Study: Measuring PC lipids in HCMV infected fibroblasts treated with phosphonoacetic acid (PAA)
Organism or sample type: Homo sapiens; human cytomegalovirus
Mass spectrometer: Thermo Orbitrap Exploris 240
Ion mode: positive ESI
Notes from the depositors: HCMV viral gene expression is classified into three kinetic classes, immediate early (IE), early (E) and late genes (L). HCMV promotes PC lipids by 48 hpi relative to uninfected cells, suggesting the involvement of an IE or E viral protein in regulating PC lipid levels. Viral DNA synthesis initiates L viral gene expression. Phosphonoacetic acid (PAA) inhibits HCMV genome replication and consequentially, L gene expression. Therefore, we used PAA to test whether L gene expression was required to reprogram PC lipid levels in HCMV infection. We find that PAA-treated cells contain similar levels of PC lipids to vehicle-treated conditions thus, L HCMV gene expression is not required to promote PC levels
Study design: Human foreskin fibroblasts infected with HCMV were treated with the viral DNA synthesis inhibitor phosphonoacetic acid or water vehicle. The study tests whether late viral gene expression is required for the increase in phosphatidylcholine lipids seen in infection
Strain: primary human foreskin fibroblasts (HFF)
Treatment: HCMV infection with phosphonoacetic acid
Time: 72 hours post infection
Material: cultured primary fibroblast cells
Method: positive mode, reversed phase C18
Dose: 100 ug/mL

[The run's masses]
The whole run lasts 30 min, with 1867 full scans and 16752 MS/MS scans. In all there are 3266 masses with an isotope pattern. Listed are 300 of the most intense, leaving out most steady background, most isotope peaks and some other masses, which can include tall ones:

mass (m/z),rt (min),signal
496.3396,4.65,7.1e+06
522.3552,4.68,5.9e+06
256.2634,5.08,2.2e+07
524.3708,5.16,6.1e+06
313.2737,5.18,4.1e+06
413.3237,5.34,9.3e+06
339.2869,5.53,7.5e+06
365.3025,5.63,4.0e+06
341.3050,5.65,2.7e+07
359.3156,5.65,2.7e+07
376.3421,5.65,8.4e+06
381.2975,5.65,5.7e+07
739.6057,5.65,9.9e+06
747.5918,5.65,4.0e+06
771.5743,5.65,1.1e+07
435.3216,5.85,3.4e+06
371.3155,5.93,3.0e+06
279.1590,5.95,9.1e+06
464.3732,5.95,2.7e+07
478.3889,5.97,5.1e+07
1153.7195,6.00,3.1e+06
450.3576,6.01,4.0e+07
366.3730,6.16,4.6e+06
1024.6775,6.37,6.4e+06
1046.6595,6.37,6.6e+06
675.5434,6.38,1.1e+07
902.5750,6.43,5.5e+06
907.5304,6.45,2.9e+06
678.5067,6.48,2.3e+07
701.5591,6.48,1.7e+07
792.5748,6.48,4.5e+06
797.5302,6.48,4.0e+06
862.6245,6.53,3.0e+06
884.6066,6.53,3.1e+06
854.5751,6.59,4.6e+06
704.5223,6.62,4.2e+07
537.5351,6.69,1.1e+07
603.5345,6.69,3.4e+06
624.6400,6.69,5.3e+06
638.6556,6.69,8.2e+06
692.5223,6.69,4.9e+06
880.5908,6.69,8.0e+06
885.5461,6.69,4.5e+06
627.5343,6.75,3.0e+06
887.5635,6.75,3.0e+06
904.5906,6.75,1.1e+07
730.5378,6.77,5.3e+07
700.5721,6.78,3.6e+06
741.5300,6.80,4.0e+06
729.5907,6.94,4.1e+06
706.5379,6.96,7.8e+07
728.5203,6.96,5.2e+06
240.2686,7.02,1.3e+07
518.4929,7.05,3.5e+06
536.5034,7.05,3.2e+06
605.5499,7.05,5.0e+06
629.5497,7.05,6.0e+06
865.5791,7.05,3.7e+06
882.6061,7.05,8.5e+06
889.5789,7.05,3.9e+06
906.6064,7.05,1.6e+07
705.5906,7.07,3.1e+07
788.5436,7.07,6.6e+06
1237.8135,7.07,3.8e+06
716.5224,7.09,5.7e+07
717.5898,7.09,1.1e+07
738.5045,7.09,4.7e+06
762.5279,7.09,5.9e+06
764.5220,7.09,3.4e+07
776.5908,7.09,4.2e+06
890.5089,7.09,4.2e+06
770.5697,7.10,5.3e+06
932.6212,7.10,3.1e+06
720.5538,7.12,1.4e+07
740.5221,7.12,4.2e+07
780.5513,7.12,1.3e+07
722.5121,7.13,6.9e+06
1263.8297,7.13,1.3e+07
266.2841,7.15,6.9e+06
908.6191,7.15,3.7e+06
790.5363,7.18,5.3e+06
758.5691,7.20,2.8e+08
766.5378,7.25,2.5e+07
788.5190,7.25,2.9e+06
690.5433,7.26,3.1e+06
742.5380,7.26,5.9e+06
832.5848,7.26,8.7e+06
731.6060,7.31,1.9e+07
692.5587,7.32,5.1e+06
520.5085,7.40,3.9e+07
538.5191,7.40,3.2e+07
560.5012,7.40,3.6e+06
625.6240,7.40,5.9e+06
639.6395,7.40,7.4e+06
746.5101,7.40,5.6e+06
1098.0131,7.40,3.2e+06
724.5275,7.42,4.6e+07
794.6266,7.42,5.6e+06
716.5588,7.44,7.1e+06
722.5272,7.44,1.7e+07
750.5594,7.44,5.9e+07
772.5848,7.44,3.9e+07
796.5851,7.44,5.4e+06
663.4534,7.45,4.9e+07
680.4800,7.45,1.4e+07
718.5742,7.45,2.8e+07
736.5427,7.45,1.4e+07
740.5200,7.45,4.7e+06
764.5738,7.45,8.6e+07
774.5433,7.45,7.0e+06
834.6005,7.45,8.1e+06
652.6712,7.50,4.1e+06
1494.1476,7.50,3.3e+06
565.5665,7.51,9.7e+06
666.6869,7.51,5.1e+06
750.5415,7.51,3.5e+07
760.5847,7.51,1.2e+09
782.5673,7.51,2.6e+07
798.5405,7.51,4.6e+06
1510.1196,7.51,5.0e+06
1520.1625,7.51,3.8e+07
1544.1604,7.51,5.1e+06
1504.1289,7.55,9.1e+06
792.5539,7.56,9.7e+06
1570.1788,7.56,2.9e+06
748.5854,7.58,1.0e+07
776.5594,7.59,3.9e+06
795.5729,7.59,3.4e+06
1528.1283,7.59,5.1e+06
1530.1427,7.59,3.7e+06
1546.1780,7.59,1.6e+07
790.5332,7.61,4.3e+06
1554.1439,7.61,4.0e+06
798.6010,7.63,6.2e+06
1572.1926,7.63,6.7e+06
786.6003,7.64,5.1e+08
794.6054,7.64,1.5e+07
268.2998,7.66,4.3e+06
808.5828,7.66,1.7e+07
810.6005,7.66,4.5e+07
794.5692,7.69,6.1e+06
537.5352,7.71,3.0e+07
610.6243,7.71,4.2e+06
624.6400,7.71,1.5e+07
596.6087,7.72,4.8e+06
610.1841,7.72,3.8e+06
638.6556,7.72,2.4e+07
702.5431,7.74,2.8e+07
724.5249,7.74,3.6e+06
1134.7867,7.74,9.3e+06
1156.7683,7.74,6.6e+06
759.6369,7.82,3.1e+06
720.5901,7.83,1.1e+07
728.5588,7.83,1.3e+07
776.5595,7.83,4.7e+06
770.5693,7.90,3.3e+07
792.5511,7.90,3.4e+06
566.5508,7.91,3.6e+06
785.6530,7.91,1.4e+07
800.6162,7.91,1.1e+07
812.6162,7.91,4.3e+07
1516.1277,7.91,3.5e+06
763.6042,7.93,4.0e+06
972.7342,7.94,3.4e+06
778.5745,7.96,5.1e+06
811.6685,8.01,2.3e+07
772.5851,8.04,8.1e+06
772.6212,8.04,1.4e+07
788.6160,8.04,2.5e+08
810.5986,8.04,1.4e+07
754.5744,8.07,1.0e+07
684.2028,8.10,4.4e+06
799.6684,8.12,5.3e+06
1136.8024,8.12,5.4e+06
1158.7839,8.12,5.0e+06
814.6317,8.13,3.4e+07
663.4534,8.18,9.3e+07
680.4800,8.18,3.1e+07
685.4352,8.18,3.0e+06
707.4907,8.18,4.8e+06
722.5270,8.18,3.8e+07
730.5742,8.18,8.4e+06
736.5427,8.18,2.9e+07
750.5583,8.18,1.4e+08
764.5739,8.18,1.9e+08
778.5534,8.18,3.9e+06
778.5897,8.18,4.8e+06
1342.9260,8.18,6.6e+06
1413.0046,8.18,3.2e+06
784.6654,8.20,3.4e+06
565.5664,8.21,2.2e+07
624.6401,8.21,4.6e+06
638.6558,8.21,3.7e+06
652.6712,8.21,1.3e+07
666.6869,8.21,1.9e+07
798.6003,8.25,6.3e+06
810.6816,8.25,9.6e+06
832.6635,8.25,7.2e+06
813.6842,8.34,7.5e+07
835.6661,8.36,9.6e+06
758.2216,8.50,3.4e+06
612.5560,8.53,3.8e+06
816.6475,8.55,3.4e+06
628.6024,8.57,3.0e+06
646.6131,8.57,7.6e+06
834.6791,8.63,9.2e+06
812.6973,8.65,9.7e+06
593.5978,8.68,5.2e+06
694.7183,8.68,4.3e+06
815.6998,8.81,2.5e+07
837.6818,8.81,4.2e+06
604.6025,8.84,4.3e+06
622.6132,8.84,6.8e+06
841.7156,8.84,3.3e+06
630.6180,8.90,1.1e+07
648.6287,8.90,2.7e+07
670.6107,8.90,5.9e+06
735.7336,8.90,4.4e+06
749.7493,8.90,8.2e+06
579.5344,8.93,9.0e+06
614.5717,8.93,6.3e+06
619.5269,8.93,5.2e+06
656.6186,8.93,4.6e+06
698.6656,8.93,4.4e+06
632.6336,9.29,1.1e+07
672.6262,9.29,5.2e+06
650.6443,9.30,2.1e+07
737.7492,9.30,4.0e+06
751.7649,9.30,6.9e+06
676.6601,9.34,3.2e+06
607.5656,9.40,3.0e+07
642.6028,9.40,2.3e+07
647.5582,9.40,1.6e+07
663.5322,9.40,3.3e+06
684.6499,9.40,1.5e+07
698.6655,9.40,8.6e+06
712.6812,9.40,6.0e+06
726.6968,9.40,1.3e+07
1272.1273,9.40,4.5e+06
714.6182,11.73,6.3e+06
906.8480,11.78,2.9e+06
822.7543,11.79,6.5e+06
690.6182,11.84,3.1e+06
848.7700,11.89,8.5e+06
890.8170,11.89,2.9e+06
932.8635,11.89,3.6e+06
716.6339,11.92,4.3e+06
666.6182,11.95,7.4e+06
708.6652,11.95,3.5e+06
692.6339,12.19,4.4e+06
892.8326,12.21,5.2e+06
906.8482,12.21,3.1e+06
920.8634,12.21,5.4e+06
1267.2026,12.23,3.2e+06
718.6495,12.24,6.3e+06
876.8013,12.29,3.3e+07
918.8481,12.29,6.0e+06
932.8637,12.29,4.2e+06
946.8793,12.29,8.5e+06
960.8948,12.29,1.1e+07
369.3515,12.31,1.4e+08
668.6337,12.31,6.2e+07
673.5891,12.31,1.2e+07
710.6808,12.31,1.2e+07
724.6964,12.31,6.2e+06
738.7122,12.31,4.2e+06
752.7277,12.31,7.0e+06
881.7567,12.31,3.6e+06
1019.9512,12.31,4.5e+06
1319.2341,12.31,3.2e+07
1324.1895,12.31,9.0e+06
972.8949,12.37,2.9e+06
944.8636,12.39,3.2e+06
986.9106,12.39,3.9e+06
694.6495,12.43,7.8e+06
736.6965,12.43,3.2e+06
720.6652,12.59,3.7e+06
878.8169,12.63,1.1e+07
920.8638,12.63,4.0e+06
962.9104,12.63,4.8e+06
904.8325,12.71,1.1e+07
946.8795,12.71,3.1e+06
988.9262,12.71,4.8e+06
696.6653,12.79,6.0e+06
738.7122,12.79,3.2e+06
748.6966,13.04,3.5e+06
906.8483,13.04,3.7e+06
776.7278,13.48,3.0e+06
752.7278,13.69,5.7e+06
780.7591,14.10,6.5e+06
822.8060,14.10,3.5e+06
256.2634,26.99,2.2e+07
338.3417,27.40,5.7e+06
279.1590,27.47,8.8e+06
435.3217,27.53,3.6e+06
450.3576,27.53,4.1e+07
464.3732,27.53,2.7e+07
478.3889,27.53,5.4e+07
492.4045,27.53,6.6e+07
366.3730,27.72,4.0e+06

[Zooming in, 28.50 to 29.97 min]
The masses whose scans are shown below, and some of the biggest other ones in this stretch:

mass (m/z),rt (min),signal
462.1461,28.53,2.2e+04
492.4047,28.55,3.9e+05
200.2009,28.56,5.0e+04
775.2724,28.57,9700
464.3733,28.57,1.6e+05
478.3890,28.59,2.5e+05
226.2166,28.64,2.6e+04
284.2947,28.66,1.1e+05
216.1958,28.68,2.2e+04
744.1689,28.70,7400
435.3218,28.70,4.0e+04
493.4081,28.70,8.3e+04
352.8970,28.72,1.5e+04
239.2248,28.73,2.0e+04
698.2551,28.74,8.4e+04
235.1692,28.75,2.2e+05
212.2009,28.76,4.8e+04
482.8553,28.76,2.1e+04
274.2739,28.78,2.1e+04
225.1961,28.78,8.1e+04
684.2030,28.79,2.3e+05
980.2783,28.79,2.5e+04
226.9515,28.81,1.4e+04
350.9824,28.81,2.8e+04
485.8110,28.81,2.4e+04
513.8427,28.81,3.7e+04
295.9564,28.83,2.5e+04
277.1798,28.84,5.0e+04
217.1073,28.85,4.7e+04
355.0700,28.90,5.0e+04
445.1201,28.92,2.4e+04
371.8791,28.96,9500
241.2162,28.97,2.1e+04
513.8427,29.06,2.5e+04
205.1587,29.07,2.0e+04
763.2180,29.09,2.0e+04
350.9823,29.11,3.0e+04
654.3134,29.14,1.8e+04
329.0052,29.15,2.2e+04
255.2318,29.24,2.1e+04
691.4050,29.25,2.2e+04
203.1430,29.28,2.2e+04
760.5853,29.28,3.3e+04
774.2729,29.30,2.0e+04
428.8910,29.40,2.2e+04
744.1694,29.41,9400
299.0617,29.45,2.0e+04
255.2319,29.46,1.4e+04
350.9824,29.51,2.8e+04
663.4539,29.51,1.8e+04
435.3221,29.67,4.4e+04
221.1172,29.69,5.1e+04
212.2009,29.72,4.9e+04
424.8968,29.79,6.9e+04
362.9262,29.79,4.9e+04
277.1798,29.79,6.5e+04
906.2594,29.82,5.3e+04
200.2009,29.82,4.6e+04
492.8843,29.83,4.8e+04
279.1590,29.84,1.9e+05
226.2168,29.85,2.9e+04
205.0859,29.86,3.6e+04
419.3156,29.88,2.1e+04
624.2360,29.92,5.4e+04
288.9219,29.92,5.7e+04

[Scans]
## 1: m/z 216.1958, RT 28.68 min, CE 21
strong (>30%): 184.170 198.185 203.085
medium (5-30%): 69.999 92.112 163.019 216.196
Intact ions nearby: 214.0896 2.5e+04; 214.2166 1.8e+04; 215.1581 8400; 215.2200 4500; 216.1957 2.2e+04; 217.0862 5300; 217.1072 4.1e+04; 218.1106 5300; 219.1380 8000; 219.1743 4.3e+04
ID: Ion C12H26NO2+, likely [M+H]+ of C12H25NO2; structure open.

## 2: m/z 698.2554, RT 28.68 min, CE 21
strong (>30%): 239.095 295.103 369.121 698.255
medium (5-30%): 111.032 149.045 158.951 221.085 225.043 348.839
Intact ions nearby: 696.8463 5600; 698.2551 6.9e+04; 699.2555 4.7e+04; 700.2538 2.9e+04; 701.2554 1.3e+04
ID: Reads as siloxane background ion. A better scan would help confirm this. Confidence 0.93.

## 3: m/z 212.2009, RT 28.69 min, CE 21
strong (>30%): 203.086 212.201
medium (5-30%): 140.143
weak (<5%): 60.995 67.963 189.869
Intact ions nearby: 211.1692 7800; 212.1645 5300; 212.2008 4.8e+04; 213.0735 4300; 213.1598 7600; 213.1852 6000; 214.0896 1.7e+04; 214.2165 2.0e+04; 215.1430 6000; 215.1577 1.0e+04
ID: Ion formula C13H26NO+; adduct and structure open. A better scan would help confirm this.

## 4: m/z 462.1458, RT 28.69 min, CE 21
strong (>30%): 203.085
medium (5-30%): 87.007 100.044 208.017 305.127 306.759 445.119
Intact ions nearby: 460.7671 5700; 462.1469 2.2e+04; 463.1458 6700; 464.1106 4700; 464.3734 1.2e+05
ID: Neutral losses: NH3 to 445.119.

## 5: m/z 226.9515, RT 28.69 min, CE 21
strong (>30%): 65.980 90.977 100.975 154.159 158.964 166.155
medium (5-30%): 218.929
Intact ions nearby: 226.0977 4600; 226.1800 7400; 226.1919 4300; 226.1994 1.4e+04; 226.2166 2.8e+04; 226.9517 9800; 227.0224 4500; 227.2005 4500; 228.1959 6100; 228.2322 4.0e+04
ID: Reads as salt cluster ion. Confidence 0.65.

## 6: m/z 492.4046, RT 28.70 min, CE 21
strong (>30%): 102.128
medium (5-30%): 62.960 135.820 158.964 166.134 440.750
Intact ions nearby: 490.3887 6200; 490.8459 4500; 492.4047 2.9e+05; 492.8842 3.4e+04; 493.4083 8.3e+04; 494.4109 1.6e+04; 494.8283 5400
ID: Ion formula probably C30H54NO4+. Confidence 0.50.
Peak assignments: 102.128: C6H16N+

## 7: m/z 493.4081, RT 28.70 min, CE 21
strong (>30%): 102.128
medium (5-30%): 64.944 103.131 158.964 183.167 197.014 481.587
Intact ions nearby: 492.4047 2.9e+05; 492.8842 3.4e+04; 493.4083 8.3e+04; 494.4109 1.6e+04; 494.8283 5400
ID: Ion formula probably C30H54NO4+. The selected precursor is its M+1 isotope peak.

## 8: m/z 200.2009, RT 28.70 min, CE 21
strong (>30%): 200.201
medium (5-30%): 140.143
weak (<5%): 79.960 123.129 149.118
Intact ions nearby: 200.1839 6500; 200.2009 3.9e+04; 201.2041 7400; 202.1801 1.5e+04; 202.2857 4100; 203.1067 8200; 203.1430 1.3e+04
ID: Ion C12H26NO+, likely [M+H]+ of C12H25NO; structure open. Confidence 0.78.
Peak assignments: 140.143: C9H18N+; 200.201: C12H26NO+ precursor

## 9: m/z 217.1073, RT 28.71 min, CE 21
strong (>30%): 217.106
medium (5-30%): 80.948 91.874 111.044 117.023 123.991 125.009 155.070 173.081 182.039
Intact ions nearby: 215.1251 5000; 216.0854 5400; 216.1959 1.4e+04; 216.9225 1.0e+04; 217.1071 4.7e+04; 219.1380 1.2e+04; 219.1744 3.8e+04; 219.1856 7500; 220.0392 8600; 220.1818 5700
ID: Ion formula probably C10H17O5+. The call may need more than this one scan. Confidence 0.79.
Chance of each structure: 0.10 bis(2-hydroxyethyl) hexanedioate, O=C(CCCCC(=O)OCCO)OCCO as [M+H-H2O]+; 0.10 Lactone G (AA-DEG), O=C1CCCCC(=O)OCCOCCO1 as [M+H]+; 0.07 6-[2-(2-hydroxyethoxy)ethoxy]-6-oxohexanoic acid, O=C(O)CCCCC(=O)OCCOCCO as [M+H-H2O]+; 0.73 other
Peak assignments: 111.044: C6H7O2+; 155.070: C8H11O3+; 173.081: C8H13O4+; 217.106: C10H17O5+ precursor

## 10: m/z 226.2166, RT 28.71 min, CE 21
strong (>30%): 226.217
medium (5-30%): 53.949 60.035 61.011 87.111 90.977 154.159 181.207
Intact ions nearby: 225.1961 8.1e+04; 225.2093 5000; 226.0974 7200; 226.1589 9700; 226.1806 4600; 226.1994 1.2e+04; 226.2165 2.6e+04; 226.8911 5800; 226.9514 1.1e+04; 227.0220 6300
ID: Ion formula probably C14H28NO+. A better scan would help confirm this. The spectrum may be mixed.

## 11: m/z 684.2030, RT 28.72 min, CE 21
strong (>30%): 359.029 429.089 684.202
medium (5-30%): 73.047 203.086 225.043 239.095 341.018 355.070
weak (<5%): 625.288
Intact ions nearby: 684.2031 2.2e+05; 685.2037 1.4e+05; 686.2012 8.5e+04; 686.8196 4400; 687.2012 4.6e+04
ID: Reads as siloxane background ion. Confidence 0.95.

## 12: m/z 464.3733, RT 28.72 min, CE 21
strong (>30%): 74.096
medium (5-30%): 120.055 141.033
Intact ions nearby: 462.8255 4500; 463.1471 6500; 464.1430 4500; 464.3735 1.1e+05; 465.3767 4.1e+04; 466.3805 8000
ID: Ion formula probably C28H50NO4+. A better scan would help confirm this. Confidence 0.85.
Peak assignments: 74.096: C4H12N+

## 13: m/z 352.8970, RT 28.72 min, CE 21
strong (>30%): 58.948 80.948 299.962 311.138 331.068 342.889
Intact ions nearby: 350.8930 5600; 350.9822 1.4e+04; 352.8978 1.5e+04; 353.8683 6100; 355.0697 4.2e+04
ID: Reads as inorganic or metal-containing ion. Confidence 0.65.

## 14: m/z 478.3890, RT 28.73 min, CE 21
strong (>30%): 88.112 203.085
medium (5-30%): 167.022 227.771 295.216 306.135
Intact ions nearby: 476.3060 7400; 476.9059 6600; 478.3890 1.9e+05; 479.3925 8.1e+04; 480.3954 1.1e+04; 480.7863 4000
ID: Ion formula probably C29H52NO4+.

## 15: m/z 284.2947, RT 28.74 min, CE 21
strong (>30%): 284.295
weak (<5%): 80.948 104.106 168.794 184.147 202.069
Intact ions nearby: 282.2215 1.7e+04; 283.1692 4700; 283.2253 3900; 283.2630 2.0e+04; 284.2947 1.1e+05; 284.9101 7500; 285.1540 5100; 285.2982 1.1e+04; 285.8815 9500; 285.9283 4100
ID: Ion formula probably C18H38NO+.

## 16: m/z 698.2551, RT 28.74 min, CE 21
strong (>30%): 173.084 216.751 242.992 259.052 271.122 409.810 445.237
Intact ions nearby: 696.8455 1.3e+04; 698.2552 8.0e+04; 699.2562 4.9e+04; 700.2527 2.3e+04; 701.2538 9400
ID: Reads as siloxane background ion. A better scan would help confirm this. Confidence 0.93.

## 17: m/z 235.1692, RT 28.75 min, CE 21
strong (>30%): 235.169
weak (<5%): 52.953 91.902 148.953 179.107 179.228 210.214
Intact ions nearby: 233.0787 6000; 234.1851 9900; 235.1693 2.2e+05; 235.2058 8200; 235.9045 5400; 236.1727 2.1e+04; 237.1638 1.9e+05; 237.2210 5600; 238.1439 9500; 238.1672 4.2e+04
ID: Ion formula probably C15H23O2+.

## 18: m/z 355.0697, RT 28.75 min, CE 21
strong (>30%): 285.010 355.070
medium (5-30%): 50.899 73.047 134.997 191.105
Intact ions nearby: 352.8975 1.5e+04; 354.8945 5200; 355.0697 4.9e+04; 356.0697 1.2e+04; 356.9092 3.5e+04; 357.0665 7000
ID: Reads as siloxane background ion. A better scan would help confirm this. Confidence 0.93.

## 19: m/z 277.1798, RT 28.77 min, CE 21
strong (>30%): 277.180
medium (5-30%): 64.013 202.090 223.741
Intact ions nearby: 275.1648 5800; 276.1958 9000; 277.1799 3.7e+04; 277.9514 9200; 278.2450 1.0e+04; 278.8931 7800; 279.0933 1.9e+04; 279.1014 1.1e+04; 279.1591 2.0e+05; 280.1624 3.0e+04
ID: Ion formula probably C17H25O3+. A better scan would help confirm this.

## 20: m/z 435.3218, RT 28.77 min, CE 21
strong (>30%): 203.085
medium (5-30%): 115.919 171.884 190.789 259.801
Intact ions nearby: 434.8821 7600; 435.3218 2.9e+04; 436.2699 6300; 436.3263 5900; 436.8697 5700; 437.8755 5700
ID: Tentative formulas, best first: C25H43N2O4+ 0.23.

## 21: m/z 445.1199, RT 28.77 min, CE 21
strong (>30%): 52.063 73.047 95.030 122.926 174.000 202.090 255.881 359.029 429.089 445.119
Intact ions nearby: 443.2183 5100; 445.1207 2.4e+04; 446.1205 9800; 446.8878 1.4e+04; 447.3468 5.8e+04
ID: Reads as siloxane background ion. A better scan would help confirm this. Confidence 0.93.

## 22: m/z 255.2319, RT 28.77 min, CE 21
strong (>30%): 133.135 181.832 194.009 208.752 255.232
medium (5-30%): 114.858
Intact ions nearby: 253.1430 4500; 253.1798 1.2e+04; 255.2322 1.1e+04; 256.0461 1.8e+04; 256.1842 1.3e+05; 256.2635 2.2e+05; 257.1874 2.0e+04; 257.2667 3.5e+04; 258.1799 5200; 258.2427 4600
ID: Ion formula probably C16H31O2+. Much of the strong signal is not assigned to this ion.

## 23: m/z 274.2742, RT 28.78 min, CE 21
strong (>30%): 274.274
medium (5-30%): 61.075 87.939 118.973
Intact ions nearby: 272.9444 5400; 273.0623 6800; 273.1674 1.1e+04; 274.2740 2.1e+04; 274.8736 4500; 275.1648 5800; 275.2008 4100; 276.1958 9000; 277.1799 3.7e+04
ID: Ion formula probably C16H36NO2+.

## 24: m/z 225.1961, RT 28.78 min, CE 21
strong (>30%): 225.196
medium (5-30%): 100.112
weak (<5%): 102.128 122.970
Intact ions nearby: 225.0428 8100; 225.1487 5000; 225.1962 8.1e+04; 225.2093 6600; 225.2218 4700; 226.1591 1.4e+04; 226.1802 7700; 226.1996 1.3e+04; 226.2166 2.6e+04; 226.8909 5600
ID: Ion C13H25N2O+, likely [M+H]+ of C13H24N2O; structure open. Confidence 0.71.
Chance of each structure for C13H24N2O [M+H]+: 0.36 Dicyclohexylurea, O=C(NC1CCCCC1)NC1CCCCC1; 0.64 other
Peak assignments: 100.112: C6H14N+; 102.128: C6H16N+; 225.196: C13H25N2O+ precursor

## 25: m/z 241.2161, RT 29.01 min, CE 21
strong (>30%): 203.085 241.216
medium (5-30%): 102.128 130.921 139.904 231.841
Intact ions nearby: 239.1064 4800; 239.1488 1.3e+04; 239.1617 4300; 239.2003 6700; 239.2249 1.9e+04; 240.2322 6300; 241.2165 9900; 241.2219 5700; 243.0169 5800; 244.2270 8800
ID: Ion formula probably C15H29O2+. Much of the strong signal is not assigned to this ion.

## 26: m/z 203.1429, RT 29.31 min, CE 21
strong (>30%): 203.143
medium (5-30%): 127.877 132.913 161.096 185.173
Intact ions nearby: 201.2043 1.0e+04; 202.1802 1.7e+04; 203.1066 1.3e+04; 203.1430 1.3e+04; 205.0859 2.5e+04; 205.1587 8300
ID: Ion formula probably C14H19O+. The spectrum may be mixed.

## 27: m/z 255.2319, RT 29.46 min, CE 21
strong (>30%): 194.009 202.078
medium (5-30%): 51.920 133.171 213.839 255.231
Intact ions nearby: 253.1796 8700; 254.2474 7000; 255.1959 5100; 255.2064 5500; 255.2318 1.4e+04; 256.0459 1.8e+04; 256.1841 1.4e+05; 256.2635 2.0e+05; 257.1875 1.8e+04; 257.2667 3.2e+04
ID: Ion formula probably C16H31O2+. Much of the strong signal is not assigned to this ion.

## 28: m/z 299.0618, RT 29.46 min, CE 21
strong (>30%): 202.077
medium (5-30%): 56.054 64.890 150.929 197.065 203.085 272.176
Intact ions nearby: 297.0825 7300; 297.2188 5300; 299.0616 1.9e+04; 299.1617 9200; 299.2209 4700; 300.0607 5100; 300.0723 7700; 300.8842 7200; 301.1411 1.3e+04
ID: Ion formula probably C20H12OP+. May be an in-source fragment.

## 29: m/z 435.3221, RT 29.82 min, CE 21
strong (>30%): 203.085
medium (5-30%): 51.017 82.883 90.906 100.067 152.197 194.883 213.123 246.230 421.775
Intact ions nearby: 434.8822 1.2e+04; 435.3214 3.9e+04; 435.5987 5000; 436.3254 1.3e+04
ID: Tentative formulas, best first: C25H43N2O4+ 0.11.

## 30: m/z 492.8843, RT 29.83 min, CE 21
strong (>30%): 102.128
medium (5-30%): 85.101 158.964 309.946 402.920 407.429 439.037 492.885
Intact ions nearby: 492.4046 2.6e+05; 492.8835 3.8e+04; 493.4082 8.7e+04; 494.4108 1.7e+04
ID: No annotation. The spectrum may be mixed.

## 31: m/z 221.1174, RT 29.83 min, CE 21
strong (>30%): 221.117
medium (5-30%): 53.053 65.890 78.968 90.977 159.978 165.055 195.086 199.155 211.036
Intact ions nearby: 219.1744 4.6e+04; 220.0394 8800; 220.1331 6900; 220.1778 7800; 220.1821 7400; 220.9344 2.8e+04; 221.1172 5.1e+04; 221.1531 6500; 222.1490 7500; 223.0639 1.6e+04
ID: Ion formula probably C13H17O3+. A better scan would help confirm this.

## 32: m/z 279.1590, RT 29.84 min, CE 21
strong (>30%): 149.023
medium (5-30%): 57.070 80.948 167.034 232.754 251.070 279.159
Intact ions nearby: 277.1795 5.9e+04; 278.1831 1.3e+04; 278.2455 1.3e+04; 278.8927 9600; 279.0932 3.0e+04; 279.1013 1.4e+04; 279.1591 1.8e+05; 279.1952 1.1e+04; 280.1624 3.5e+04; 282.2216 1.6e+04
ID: [M+H]+ of C16H22O4; best candidate, uncertain: MEHP, CCCCC(CC)COC(=O)c1ccccc1C(=O)O. Confidence 0.65. Likely class: Benzene and substituted derivatives.
Chance of each structure for C16H22O4 [M+H]+: 0.65 MEHP, CCCCC(CC)COC(=O)c1ccccc1C(=O)O; 0.04 Octyl hydrogen phthalate, CCCCCCCCOC(=O)c1ccccc1C(=O)O; 0.31 other
Peak assignments: 57.070: C4H9+; 149.023: C8H5O3+; 167.034: C8H7O4+; 279.159: C16H23O4+ precursor

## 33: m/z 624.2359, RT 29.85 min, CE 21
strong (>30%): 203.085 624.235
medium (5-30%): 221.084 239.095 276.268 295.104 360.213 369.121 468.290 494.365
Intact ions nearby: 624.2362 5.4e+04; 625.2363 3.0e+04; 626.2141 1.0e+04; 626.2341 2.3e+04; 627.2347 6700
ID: Tentative formulas, best first: C32H38N3O8S+ 0.10.

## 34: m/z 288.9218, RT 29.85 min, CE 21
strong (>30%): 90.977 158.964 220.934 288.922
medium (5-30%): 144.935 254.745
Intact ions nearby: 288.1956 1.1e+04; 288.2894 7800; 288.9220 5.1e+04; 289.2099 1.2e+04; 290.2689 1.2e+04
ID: Reads as inorganic or metal-containing ion. A better scan would help confirm this. Confidence 0.78.

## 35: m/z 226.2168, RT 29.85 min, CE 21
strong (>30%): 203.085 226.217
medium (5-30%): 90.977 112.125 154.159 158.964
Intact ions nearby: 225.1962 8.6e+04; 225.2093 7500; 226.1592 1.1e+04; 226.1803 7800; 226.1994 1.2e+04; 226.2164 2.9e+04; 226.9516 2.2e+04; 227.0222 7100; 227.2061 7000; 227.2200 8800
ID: Ion formula probably C14H28NO+. A better scan would help confirm this. The spectrum may be mixed.

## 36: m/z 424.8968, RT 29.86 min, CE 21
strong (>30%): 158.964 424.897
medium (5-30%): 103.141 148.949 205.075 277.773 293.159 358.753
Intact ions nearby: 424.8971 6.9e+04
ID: Reads as inorganic or metal-containing ion. Confidence 0.65.

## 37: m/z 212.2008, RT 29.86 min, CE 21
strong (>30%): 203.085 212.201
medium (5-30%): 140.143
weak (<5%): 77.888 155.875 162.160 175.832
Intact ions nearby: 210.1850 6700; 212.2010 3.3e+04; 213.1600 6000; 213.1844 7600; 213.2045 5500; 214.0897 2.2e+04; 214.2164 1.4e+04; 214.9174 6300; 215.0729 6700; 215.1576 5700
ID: Ion formula probably C13H26NO+.

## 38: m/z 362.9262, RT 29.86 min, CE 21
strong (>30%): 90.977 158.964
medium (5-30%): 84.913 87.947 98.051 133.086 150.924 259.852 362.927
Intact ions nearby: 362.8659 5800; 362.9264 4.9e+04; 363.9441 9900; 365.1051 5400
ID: Reads as salt cluster ion. Confidence 0.65.

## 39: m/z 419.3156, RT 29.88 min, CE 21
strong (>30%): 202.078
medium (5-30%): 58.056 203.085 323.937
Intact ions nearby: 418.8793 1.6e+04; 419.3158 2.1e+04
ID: Ion formula probably C26H43O4+.

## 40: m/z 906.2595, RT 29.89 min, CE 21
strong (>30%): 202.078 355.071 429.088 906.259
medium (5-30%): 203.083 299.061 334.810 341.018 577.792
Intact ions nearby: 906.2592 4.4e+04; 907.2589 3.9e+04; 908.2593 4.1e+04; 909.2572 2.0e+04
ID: Reads as siloxane background ion. Confidence 0.95.

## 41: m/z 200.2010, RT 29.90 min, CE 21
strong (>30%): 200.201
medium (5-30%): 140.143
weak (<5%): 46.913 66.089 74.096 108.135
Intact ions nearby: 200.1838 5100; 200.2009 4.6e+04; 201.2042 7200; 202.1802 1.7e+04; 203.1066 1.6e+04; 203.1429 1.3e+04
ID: Ion C12H26NO+, likely [M+H]+ of C12H25NO; structure open. Confidence 0.73.
Peak assignments: 74.096: C4H12N+; 140.143: C9H18N+; 200.201: C12H26NO+ precursor

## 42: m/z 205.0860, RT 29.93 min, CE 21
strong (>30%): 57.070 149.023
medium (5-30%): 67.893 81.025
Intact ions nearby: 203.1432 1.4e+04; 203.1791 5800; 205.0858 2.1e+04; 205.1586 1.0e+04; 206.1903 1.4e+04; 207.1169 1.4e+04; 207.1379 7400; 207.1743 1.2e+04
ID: Ion formula C12H13O3+; adduct and structure open. Confidence 0.92.
Peak assignments: 57.070: C4H9+; 149.023: C8H5O3+

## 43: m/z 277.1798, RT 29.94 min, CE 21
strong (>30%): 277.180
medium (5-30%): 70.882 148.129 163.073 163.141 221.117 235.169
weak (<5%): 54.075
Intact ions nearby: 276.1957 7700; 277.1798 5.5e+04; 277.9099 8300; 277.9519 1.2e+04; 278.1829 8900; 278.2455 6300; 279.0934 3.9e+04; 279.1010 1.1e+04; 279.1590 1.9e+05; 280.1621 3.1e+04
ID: Ion formula probably C17H25O3+. A better scan would help confirm this.

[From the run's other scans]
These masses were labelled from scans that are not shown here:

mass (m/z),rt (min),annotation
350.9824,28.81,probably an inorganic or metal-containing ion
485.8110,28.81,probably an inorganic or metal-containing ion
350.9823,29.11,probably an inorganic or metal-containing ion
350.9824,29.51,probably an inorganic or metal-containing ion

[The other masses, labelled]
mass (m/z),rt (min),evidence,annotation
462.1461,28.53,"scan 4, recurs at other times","unknown (perhaps background, or a peak's tail)"
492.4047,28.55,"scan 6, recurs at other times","tentatively C30H54NO4+ (perhaps background, or a peak's tail)"
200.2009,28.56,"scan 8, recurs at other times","probably C12H25NO [M+H]+ (perhaps background, or a peak's tail)"
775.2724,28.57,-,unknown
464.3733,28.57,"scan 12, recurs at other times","tentatively C28H50NO4+ (perhaps background, or a peak's tail)"
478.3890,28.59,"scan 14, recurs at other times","tentatively C29H52NO4+ (perhaps background, or a peak's tail)"
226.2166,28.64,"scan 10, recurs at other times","tentatively C14H28NO+ (the spectrum may be mixed) (perhaps background, or a peak's tail)"
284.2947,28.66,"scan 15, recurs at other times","tentatively C18H38NO+ (perhaps background, or a peak's tail)"
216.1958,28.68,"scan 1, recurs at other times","probably C12H25NO2 [M+H]+ (perhaps background, or a peak's tail)"
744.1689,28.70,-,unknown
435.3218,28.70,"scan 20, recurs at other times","unknown (perhaps background, or a peak's tail)"
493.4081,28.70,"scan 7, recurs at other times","perhaps an isotope peak of C30H54NO4+ (perhaps background, or a peak's tail)"
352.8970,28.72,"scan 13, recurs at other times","probably an inorganic or metal-containing ion (perhaps background, or a peak's tail)"
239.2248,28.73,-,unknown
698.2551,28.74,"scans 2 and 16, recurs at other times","probably a siloxane background ion (perhaps background, or a peak's tail)"
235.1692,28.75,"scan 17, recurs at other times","tentatively C15H23O2+ (perhaps background, or a peak's tail)"
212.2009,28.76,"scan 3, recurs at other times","probably C13H26NO+ (perhaps background, or a peak's tail)"
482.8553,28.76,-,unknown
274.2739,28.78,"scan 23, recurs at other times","tentatively C16H36NO2+ (perhaps background, or a peak's tail)"
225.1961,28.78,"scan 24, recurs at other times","probably C13H24N2O [M+H]+ (perhaps background, or a peak's tail)"
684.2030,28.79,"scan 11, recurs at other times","probably a siloxane background ion (perhaps background, or a peak's tail)"
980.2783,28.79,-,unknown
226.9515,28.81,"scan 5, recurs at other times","probably a salt cluster ion (perhaps background, or a peak's tail)"
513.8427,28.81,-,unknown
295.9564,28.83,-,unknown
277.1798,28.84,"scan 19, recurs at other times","tentatively C17H25O3+ (perhaps background, or a peak's tail)"
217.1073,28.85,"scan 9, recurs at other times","tentatively C10H17O5+ (perhaps background, or a peak's tail)"
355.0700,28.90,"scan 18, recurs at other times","probably a siloxane background ion (perhaps background, or a peak's tail)"
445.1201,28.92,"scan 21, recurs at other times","probably a siloxane background ion (perhaps background, or a peak's tail)"
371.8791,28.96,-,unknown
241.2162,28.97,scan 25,tentatively C15H29O2+ (the spectrum may be mixed)
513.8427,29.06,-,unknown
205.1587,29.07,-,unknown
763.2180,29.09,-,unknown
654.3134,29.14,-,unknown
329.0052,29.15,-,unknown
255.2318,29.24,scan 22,tentatively C16H31O2+ (the spectrum may be mixed)
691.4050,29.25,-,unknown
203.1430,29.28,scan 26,tentatively C14H19O+ (the spectrum may be mixed)
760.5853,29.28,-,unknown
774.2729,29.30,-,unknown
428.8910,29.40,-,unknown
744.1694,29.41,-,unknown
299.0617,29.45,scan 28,tentatively C20H12OP+
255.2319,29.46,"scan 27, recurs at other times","tentatively C16H31O2+ (the spectrum may be mixed) (perhaps background, or a peak's tail)"
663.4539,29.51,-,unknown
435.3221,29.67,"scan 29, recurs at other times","unknown (perhaps background, or a peak's tail)"
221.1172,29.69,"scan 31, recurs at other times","tentatively C13H17O3+ (perhaps background, or a peak's tail)"
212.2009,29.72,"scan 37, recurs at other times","tentatively C13H26NO+ (perhaps background, or a peak's tail)"
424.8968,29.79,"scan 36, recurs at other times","probably an inorganic or metal-containing ion (perhaps background, or a peak's tail)"
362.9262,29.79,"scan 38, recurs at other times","probably a salt cluster ion (perhaps background, or a peak's tail)"
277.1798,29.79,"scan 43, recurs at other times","tentatively C17H25O3+ (perhaps background, or a peak's tail)"
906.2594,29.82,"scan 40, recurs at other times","probably a siloxane background ion (perhaps background, or a peak's tail)"
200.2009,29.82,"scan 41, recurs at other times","probably C12H25NO [M+H]+ (perhaps background, or a peak's tail)"
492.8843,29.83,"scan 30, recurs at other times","unknown (perhaps background, or a peak's tail)"
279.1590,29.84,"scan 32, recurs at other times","tentatively MEHP, C16H22O4 [M+H]+, usually a lab contaminant (perhaps background, or a peak's tail)"
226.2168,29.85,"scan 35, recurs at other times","tentatively C14H28NO+ (the spectrum may be mixed) (perhaps background, or a peak's tail)"
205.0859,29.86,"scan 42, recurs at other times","C12H13O3+ (perhaps background, or a peak's tail)"
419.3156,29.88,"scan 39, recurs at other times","tentatively C26H43O4+ (perhaps background, or a peak's tail)"
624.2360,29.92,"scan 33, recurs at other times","unknown (perhaps background, or a peak's tail)"
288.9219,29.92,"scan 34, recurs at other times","probably an inorganic or metal-containing ion (perhaps background, or a peak's tail)"